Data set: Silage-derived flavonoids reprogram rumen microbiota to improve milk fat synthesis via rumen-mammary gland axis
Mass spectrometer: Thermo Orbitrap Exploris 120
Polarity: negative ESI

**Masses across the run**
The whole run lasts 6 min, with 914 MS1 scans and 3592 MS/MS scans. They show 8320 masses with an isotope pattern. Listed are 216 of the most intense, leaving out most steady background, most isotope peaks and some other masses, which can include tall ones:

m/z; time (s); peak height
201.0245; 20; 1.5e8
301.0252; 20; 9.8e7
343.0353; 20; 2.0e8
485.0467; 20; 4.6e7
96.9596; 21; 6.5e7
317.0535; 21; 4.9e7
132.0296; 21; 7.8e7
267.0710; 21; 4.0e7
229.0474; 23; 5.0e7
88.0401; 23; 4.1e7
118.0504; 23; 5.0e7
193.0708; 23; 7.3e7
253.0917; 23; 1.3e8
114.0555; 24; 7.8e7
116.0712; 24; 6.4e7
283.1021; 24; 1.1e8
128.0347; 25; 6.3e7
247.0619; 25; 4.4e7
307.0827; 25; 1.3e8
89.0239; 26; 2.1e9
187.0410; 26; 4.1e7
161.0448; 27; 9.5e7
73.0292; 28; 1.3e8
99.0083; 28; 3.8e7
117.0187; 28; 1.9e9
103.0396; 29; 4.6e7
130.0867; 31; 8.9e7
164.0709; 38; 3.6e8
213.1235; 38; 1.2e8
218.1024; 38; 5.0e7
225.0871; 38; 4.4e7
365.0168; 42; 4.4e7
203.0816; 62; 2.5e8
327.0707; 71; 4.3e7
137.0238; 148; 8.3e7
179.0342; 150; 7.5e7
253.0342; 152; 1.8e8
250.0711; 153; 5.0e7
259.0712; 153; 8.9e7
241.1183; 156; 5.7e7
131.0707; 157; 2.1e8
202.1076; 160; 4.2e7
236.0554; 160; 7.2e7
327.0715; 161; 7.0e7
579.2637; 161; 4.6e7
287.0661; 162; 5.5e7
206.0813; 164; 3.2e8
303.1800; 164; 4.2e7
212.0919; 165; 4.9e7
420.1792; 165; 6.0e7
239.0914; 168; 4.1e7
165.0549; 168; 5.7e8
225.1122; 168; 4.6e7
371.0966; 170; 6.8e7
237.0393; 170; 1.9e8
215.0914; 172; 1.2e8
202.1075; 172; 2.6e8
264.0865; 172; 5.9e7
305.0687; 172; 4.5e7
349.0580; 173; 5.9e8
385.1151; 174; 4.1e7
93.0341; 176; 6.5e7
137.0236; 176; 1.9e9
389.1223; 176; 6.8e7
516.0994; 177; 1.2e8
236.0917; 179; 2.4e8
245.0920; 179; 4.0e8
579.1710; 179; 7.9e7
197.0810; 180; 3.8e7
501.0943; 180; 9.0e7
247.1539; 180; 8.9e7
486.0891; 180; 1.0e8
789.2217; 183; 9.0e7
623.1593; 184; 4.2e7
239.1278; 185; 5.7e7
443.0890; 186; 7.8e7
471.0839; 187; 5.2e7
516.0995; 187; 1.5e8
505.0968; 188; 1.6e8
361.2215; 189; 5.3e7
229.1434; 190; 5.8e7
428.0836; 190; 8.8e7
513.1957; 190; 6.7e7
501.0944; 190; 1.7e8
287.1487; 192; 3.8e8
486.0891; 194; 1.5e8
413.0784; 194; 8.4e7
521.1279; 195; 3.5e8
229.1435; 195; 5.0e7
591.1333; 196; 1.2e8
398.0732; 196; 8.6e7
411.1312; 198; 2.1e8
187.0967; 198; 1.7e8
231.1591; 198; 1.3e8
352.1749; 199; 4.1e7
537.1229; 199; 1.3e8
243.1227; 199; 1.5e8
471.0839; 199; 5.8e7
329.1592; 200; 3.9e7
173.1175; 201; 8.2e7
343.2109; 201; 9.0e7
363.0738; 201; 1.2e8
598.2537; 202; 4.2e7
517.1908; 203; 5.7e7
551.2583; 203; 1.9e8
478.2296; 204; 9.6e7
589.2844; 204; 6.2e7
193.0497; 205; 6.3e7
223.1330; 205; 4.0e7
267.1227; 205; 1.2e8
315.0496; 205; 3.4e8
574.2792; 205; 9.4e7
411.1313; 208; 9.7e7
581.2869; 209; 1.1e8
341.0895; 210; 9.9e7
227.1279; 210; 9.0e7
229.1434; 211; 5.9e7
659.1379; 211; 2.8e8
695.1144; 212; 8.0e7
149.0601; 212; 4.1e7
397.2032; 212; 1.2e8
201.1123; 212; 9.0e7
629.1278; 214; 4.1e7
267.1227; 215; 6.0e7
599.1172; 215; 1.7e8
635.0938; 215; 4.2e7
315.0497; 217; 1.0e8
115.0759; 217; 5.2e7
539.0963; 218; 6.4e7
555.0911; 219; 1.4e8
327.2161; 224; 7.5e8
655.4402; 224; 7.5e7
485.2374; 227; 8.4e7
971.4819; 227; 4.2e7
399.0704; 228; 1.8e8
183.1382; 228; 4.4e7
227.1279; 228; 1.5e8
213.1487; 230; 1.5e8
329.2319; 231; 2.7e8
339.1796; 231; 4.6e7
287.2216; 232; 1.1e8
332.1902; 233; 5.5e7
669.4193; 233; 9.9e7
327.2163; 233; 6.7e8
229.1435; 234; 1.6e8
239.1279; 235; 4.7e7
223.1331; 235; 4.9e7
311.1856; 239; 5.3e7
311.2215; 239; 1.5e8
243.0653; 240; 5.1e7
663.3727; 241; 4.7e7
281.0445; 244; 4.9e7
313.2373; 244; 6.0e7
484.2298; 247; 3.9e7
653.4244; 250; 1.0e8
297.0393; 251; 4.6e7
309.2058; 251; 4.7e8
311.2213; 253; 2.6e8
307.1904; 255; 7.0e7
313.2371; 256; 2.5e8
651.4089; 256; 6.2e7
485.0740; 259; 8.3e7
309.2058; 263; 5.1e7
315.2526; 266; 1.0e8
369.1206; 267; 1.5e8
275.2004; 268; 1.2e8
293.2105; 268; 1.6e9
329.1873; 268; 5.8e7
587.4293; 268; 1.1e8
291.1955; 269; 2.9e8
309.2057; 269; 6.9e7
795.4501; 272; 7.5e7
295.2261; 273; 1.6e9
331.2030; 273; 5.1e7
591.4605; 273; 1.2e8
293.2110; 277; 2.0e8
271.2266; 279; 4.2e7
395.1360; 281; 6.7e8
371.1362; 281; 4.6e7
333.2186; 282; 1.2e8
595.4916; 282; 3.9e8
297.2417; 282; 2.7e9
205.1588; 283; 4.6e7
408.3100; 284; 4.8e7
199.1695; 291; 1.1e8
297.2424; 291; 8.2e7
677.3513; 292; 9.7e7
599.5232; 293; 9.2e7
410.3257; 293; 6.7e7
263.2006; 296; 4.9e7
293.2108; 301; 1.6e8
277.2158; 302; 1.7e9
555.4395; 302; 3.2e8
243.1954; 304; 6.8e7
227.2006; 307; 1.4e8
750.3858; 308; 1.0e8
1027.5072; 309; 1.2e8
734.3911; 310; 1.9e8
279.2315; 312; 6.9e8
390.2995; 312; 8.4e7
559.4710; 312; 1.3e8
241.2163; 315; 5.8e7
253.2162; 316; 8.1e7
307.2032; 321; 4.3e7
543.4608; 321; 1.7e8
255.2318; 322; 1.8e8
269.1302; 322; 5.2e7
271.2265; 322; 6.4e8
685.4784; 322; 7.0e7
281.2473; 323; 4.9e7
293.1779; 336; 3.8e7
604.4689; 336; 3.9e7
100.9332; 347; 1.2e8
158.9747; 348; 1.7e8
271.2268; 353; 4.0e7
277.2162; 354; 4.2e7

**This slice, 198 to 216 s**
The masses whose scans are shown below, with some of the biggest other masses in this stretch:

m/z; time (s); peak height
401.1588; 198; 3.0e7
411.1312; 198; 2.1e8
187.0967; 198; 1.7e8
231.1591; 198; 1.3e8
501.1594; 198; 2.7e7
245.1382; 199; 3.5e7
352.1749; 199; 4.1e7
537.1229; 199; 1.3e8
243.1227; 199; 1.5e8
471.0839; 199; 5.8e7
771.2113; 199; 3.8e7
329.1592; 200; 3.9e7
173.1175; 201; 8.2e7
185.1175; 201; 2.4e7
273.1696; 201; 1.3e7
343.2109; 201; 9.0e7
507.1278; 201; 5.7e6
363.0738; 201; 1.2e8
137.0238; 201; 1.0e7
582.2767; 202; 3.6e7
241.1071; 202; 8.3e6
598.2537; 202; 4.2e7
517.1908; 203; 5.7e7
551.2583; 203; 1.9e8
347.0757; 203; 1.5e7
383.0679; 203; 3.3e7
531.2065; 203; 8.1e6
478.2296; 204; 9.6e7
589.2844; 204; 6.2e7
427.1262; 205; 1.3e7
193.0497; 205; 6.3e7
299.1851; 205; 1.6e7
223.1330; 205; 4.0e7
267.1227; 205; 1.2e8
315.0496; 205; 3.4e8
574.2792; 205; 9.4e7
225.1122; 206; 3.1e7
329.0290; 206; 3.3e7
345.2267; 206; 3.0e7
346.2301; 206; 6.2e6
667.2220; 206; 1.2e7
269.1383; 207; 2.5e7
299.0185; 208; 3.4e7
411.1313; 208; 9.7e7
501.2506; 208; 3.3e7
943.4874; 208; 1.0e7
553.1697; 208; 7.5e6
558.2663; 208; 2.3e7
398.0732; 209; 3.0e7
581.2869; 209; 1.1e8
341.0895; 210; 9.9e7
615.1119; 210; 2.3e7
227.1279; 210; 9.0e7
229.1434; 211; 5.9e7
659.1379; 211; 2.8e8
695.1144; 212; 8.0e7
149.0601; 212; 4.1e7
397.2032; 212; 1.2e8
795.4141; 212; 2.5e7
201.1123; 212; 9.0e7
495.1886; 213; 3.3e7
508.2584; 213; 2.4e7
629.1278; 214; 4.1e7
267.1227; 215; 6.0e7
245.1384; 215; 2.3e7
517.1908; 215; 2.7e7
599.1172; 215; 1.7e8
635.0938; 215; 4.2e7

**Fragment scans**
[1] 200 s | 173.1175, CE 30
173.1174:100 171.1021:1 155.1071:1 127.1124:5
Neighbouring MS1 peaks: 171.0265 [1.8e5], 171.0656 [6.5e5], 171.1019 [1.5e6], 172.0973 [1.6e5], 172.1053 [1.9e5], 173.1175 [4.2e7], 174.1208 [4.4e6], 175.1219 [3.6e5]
The ion is C9H17O3-.
Peak assignments:
  127.1124: C8H15O- (CH2O2 lost)
  155.1071: C9H15O2- (H2O lost)
  173.1174: C9H17O3- precursor

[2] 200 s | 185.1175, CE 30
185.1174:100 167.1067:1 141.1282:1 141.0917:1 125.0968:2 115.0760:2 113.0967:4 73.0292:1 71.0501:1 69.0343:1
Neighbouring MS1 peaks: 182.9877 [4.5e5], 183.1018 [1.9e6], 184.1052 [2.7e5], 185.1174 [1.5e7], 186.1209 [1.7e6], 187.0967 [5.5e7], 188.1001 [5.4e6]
The ion is C10H17O3-. Possibly formed in the source.
Peak assignments:
  69.0343: C4H5O-
  71.0501: C4H7O-
  73.0292: C3H5O2-
  113.0967: C7H13O- (C3H4O2 lost)
  115.0760: C6H11O2- (C4H6O lost)
  125.0968: C8H13O- (C2H4O2 lost)
  141.0917: C8H13O2- (C2H4O lost)
  141.1282: C9H17O- (CO2 lost)
  167.1067: C10H15O2- (H2O lost)
  185.1174: C10H17O3- precursor

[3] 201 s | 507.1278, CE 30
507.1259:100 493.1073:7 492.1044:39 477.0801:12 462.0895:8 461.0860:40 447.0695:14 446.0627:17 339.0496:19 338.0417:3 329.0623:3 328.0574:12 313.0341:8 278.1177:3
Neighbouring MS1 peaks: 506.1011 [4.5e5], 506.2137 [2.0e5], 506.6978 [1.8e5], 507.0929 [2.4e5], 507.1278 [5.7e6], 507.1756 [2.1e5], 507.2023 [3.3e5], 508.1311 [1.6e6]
Best ion formula, uncertain: C27H23O10-.
Peak assignments:
  313.0341: C16H9O7-
  328.0574: C17H12O7-•
  339.0496: C18H11O7-
  446.0627: C24H14O9-•
  447.0695: C24H15O9- (C3H8O lost)
  461.0860: C25H17O9- (C2H6O lost)
  477.0801: C25H17O10- (C2H6 lost)
  492.1044: C26H20O10-•
  507.1259: C27H23O10- precursor

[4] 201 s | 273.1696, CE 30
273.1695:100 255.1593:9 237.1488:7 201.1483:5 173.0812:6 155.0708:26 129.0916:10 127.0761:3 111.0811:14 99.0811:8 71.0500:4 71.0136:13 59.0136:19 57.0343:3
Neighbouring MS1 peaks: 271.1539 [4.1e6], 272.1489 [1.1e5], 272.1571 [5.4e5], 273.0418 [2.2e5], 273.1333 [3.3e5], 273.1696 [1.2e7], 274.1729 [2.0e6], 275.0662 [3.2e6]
Tentatively the lipid FA 14:1;O3 (C14H26O5, [M-H]-).
Peak assignments:
  57.0343: C3H5O-
  59.0136: C2H3O2-
  71.0136: C3H3O2-
  71.0500: C4H7O-
  99.0811: C6H11O-
  111.0811: C7H11O-
  127.0761: C7H11O2-
  129.0916: C7H13O2-
  155.0708: C8H11O3-
  173.0812: C8H13O4-
  201.1483: C11H21O3- (C3H4O2 lost)
  237.1488: C14H21O3- (2 H2O lost)
  255.1593: C14H23O4- (H2O lost)
  273.1695: C14H25O5- precursor

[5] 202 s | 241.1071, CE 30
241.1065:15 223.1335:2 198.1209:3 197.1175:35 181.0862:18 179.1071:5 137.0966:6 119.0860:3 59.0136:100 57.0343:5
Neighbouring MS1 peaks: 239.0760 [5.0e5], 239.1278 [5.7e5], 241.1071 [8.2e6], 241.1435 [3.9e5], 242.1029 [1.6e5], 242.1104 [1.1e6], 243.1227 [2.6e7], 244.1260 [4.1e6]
The ion is C12H17O5-.
Peak assignments:
  57.0343: C3H5O-
  59.0136: C2H3O2-
  137.0966: C9H13O-
  179.1071: C11H15O2- (CH2O3 lost)
  181.0862: C10H13O3- (C2H4O2 lost)
  197.1175: C11H17O3- (CO2 lost)
  241.1065: C12H17O5- precursor

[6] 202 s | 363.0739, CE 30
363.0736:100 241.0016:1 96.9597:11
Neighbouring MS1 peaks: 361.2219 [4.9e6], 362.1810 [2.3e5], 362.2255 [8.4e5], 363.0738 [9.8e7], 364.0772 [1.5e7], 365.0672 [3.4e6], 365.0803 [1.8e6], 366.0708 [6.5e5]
Ion C14H19O9S-, likely [M-H]- of C14H20O9S; structure open.
Peak assignments:
  96.9597: HO4S-
  241.0016: C6H9O8S-
  363.0736: C14H19O9S- precursor
Structure candidates for C14H20O9S [M-H]-, most likely first:
  7% CC(OC1OC(COS(=O)(=O)O)C(O)C(O)C1O)c1ccccc1 (in silico)
  4% O=S(=O)(O)OCC1OC(OCCc2ccccc2)C(O)C(O)C1O (in silico)
  3% CC(OC1OC(CO)C(OS(=O)(=O)O)C(O)C1O)c1ccccc1 (in silico)
  86% something else

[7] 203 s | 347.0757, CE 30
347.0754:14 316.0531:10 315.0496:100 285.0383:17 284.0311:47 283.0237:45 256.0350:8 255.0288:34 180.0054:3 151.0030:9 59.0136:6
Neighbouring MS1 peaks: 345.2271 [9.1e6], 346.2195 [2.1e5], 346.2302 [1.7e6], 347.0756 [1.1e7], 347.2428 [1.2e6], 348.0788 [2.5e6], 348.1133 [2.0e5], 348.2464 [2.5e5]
Ion C17H15O8-, likely [M-H]- of C17H16O8; structure open.
Peak assignments:
  59.0136: C2H3O2-
  284.0311: C15H8O6-•
  315.0496: C16H11O7- (CH4O lost)
  347.0754: C17H15O8- precursor
Structure candidates for C17H16O8 [M-H]-, most likely first:
  19% COC1(O)C(=O)c2c(O)cc(O)cc2OC1(OC)c1ccc(O)cc1 (in silico)
  81% something else

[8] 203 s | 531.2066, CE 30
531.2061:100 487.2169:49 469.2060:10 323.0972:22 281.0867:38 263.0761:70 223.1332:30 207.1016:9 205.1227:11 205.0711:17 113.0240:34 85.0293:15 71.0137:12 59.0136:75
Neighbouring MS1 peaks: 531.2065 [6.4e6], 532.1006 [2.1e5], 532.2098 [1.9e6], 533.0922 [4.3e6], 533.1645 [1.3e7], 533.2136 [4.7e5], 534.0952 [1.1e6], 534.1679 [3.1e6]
Ion C24H35O13-, likely [M-H]- of C24H36O13; structure open.
Peak assignments:
  59.0136: C2H3O2-
  71.0137: C3H3O2-
  85.0293: C4H5O2-
  113.0240: C5H5O3-
  205.0711: C8H13O6-
  205.1227: C13H17O2-
  207.1016: C12H15O3-
  223.1332: C13H19O3-
  263.0761: C10H15O8-
  281.0867: C10H17O9-
  323.0972: C12H19O10-
  469.2060: C23H33O10- (CH2O3 lost)
  487.2169: C23H35O11- (CO2 lost)
  531.2061: C24H35O13- precursor

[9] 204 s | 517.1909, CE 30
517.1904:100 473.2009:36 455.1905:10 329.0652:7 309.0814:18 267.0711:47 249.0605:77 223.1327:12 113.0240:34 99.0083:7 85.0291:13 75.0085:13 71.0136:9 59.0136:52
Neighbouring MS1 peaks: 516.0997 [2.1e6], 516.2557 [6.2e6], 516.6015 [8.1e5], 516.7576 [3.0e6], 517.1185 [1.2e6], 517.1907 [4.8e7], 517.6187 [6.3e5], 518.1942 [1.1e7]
Ion C23H33O13-, likely [M-H]- of C23H34O13; structure open.
Peak assignments:
  59.0136: C2H3O2-
  71.0136: C3H3O2-
  75.0085: C2H3O3-
  85.0291: C4H5O2-
  99.0083: C4H3O3-
  113.0240: C5H5O3-
  223.1327: C13H19O3-
  249.0605: C9H13O8-
  267.0711: C9H15O9-
  309.0814: C11H17O10-
  455.1905: C22H31O10- (CH2O3 lost)
  473.2009: C22H33O11- (CO2 lost)
  517.1904: C23H33O13- precursor

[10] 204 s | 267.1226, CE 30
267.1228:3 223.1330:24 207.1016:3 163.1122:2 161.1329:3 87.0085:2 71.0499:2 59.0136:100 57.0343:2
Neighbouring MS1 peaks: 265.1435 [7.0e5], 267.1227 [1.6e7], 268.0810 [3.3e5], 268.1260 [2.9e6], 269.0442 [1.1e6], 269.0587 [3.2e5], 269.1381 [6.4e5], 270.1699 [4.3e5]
The ion is C14H19O5-.
Peak assignments:
  59.0136: C2H3O2-
  223.1330: C13H19O3- (CO2 lost)
  267.1228: C14H19O5- precursor

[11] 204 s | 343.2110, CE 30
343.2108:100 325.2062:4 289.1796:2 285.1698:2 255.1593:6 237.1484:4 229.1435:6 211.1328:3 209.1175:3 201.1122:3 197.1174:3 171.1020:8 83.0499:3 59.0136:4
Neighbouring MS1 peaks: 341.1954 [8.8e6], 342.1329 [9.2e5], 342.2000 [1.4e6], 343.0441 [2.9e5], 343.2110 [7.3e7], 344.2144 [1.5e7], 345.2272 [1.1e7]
The ion is C18H31O6-. Class: Fatty Acyls.
Peak assignments:
  59.0136: C2H3O2-
  83.0499: C5H7O-
  171.1020: C9H15O3-
  197.1174: C11H17O3-
  201.1122: C10H17O4-
  209.1175: C12H17O3-
  211.1328: C12H19O3-
  229.1435: C12H21O4-
  237.1484: C14H21O3-
  255.1593: C14H23O4- (C4H8O2 lost)
  285.1698: C15H25O5- (C3H6O lost)
  289.1796: C18H25O3- (3 H2O lost)
  343.2108: C18H31O6- precursor

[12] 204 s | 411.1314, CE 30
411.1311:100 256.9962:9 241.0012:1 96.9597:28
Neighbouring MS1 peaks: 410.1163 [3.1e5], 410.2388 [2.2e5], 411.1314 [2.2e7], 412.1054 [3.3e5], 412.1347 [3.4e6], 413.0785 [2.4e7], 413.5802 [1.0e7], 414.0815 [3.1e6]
Ion C16H27O10S-, likely [M-H]- of C16H28O10S; structure open.
Peak assignments:
  96.9597: HO4S-
  256.9962: C6H9O9S-
  411.1311: C16H27O10S- precursor

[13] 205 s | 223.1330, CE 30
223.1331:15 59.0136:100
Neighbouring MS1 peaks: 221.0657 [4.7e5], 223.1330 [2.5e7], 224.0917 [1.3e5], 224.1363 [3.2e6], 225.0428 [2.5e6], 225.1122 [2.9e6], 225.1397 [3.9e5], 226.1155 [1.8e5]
Comes out with scan 10, whose fragments include this mass, so it may be a piece formed before the scan. Without that clue: Ion C13H19O3-, likely [M-H]- of C13H20O3; structure open.
Peak assignments:
  59.0136: C2H3O2-
  223.1331: C13H19O3- precursor

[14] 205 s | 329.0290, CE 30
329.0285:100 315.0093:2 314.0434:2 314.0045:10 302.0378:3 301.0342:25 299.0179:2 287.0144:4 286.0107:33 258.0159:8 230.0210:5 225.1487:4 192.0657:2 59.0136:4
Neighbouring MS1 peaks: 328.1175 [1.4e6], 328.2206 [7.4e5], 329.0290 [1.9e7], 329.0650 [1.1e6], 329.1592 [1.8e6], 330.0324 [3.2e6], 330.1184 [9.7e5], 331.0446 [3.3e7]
Ion C16H9O8-, likely [M-H]- of C16H10O8; structure open.
Peak assignments:
  301.0342: C15H9O7- (CO lost)
  329.0285: C16H9O8- precursor

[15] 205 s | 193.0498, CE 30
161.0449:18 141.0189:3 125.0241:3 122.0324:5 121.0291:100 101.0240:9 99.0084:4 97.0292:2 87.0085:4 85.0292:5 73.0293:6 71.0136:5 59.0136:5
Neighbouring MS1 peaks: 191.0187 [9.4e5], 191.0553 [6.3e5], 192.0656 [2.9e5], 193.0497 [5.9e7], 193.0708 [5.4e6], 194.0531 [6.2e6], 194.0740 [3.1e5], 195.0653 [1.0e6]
The ion is C10H9O4-.
Peak assignments:
  59.0136: C2H3O2-
  71.0136: C3H3O2-
  73.0293: C3H5O2-
  85.0292: C4H5O2-
  99.0084: C4H3O3- (C6H6O lost)
  101.0240: C4H5O3- (C6H4O lost)
  121.0291: C7H5O2- (C3H4O2 lost)

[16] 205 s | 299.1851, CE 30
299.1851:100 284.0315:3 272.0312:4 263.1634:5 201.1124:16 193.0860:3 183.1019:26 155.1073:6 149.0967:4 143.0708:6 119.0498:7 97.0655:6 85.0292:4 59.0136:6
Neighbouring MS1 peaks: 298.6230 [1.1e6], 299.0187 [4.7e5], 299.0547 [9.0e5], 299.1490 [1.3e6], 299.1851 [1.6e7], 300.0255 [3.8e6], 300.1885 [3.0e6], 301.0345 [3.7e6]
The ion is C16H27O5-.
Peak assignments:
  59.0136: C2H3O2-
  85.0292: C4H5O2-
  97.0655: C6H9O-
  119.0498: C8H7O-
  143.0708: C7H11O3-
  149.0967: C10H13O-
  155.1073: C9H15O2-
  183.1019: C10H15O3-
  201.1124: C10H17O4- (C6H10O lost)
  263.1634: C16H23O3- (2 H2O lost)
  299.1851: C16H27O5- precursor

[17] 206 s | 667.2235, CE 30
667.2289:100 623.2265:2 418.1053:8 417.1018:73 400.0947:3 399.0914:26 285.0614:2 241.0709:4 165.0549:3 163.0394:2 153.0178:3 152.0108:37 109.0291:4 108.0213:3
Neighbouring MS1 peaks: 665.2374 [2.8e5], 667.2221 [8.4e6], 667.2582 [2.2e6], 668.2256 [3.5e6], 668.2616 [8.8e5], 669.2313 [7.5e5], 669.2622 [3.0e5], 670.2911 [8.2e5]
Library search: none. Formula candidates: C32H35N4O12-, score 0.11. Low-mass fragments fit 109.0291 C6H5O2-.

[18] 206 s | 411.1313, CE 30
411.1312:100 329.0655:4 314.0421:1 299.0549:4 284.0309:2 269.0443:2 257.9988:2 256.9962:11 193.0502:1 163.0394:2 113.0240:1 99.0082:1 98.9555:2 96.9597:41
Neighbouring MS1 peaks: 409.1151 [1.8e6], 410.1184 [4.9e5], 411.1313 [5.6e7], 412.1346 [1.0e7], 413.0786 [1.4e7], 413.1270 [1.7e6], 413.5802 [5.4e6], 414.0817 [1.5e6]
Ion C16H27O10S-, likely [M-H]- of C16H28O10S; structure open.
Peak assignments:
  96.9597: HO4S-
  163.0394: C9H7O3-
  256.9962: C6H9O9S-
  411.1312: C16H27O10S- precursor

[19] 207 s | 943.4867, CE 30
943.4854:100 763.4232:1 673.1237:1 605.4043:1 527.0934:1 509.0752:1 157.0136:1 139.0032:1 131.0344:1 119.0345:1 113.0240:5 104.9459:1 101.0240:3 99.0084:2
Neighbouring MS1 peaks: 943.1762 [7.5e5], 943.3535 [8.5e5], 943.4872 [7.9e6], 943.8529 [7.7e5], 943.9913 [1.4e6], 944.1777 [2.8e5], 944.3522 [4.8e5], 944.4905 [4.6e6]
Ion C47H75O19-, likely [M-H]- of C47H76O19; structure open.
Peak assignments:
  99.0084: C4H3O3-
  101.0240: C4H5O3-
  113.0240: C5H5O3-
  119.0345: C4H7O4-
  131.0344: C5H7O4-
  157.0136: C6H5O5-
  509.0752: C18H21O17-
  605.4043: C35H57O8-
  763.4232: C41H63O13-
  943.4854: C47H75O19- precursor

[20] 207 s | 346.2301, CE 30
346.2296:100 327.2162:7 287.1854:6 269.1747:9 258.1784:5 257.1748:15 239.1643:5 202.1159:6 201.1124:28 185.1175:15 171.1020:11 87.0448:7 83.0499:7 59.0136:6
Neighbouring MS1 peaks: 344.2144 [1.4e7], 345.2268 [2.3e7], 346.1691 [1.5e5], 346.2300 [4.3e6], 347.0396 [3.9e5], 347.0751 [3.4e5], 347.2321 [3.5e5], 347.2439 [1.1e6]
Ion C18H33O6-, likely [M-H]- of C18H34O6; structure open. What was isolated is the M+1 isotope of that ion.

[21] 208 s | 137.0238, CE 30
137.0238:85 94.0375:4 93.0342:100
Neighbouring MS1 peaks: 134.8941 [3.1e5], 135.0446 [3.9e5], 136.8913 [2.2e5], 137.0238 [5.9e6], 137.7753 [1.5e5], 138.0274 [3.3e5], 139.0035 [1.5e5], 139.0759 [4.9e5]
Tentatively Salicylic acid, O=C(O)c1ccccc1O (C7H6O3, [M-H]-).
Peak assignments:
  93.0342: C6H5O- (CO2 lost)
  137.0238: C7H5O3- precursor
Structure candidates for C7H6O3 [M-H]-, most likely first:
  52% Salicylic acid, O=C(O)c1ccccc1O
  18% 4-Hydroxybenzoic acid, O=C(O)c1ccc(O)cc1
  5% O=C(O)C1=CC(=CO)C=C1
  25% something else

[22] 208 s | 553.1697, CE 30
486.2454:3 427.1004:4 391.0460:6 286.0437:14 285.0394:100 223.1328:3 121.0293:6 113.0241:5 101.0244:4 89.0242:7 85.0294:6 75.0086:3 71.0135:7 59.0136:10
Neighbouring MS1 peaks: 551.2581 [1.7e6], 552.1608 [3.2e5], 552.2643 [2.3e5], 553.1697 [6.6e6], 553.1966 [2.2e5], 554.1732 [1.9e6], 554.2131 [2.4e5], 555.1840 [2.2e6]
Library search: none. No formula scored well. Low-mass fragments fit 89.0242 C3H5O3-, 85.0294 C4H5O2-, 71.0135 C3H3O2-, 59.0136 C2H3O2-.

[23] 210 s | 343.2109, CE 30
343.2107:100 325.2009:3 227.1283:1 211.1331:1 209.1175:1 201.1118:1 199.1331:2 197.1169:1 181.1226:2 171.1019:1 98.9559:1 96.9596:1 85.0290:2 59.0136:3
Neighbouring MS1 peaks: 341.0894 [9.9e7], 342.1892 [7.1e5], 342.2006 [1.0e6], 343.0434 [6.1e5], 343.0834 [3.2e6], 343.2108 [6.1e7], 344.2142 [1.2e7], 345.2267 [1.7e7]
Tentatively delta14-9-PhytoF, CCC(O)C=CC(O)C1CC(O)C(CCCCCCCC(=O)O)O1 or a related isomer (C18H32O6, [M-H]-).
Peak assignments:
  59.0136: C2H3O2-
  85.0290: C4H5O2-
  171.1019: C9H15O3-
  181.1226: C11H17O2-
  197.1169: C11H17O3-
  199.1331: C11H19O3-
  201.1118: C10H17O4-
  209.1175: C12H17O3-
  211.1331: C12H19O3-
  227.1283: C12H19O4-
  325.2009: C18H29O5- (H2O lost)
  343.2107: C18H31O6- precursor

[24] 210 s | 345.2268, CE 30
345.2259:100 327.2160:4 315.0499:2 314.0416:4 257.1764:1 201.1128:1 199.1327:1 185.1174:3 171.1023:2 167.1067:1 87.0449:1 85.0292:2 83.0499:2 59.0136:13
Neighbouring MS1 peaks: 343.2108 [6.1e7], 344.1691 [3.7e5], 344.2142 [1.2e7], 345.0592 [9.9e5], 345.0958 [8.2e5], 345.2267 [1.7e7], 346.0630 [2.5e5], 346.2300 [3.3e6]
The ion is C18H33O6-.
Peak assignments:
  59.0136: C2H3O2-
  83.0499: C5H7O-
  85.0292: C4H5O2-
  87.0449: C4H7O2-
  167.1067: C10H15O2-
  171.1023: C9H15O3-
  185.1174: C10H17O3-
  199.1327: C11H19O3-
  201.1128: C10H17O4-
  327.2160: C18H31O5- (H2O lost)
  345.2259: C18H33O6- precursor

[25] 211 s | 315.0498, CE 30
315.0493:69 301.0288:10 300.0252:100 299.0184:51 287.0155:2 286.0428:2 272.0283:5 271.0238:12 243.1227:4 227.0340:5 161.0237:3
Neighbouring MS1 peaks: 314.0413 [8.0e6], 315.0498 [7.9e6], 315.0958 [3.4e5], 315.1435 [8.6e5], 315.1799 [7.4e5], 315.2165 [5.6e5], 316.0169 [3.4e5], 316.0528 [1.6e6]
The ion is C16H11O7-.

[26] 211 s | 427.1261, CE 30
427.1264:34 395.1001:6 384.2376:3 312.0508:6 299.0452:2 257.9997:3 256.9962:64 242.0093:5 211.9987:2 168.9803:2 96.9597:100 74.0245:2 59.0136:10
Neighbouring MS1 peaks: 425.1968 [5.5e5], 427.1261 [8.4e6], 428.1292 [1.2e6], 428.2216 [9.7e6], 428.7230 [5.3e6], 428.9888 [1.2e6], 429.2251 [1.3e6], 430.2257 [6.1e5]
Best ion formula, uncertain: C16H27O11S-.
Peak assignments:
  59.0136: C2H3O2-
  96.9597: HO4S-
  256.9962: C6H9O9S-
  395.1001: C15H23O10S- (CH4O lost)
  427.1264: C16H27O11S- precursor

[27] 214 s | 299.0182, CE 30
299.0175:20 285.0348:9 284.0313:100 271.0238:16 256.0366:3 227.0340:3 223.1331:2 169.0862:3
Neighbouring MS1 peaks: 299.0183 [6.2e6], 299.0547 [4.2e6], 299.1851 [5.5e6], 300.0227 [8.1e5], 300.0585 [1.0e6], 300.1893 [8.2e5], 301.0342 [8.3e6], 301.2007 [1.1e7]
The ion is C15H7O7-. A better scan would help confirm this. The spectrum may be mixed.

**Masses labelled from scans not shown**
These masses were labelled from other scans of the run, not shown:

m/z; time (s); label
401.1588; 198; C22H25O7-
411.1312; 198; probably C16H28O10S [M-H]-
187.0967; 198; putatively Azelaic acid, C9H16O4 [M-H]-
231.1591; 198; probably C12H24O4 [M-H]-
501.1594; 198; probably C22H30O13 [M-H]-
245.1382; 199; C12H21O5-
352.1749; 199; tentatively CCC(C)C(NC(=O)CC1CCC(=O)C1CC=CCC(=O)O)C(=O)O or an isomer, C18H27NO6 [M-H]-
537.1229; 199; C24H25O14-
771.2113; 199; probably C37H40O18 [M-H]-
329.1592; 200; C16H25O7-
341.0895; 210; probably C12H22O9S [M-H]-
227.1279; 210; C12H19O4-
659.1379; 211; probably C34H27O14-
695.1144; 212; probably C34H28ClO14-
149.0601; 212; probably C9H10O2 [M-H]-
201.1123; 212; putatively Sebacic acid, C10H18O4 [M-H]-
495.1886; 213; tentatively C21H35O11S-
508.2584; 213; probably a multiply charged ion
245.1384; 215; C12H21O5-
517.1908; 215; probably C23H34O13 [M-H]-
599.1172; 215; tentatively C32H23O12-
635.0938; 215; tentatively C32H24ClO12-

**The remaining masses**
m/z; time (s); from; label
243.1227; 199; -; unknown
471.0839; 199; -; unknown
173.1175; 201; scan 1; C9H17O3-
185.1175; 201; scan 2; C10H17O3-
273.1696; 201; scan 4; tentatively FA 14:1;O3, C14H26O5 [M-H]-
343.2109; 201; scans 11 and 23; tentatively delta14-9-PhytoF or an isomer, C18H32O6 [M-H]-
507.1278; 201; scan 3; tentatively C27H23O10-
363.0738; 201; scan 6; probably C14H20O9S [M-H]-
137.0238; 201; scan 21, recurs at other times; tentatively Salicylic acid, C7H6O3 [M-H]- (perhaps background, or a peak's tail)
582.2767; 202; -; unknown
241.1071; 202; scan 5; C12H17O5-
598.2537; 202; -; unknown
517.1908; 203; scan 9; probably C23H34O13 [M-H]-
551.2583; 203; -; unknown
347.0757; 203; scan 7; probably C17H16O8 [M-H]-
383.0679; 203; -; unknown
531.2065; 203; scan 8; probably C24H36O13 [M-H]-
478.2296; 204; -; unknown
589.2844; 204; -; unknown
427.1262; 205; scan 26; tentatively C16H27O11S-
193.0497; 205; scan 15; C10H9O4-
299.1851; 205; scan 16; C16H27O5-
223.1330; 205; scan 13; probably C13H20O3 [M-H]-
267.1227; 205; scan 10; C14H19O5-
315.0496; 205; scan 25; probably C16H11O7-
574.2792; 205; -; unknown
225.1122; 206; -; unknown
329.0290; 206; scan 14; probably C16H10O8 [M-H]-
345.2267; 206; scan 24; C18H33O6-
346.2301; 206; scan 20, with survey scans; probably an isotope peak of 345.2267
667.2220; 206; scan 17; unknown
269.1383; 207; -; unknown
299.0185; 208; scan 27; probably C15H7O7- (the spectrum may be mixed)
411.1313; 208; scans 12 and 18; probably C16H28O10S [M-H]-
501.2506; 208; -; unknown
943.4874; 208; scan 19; probably C47H76O19 [M-H]-
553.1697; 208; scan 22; unknown
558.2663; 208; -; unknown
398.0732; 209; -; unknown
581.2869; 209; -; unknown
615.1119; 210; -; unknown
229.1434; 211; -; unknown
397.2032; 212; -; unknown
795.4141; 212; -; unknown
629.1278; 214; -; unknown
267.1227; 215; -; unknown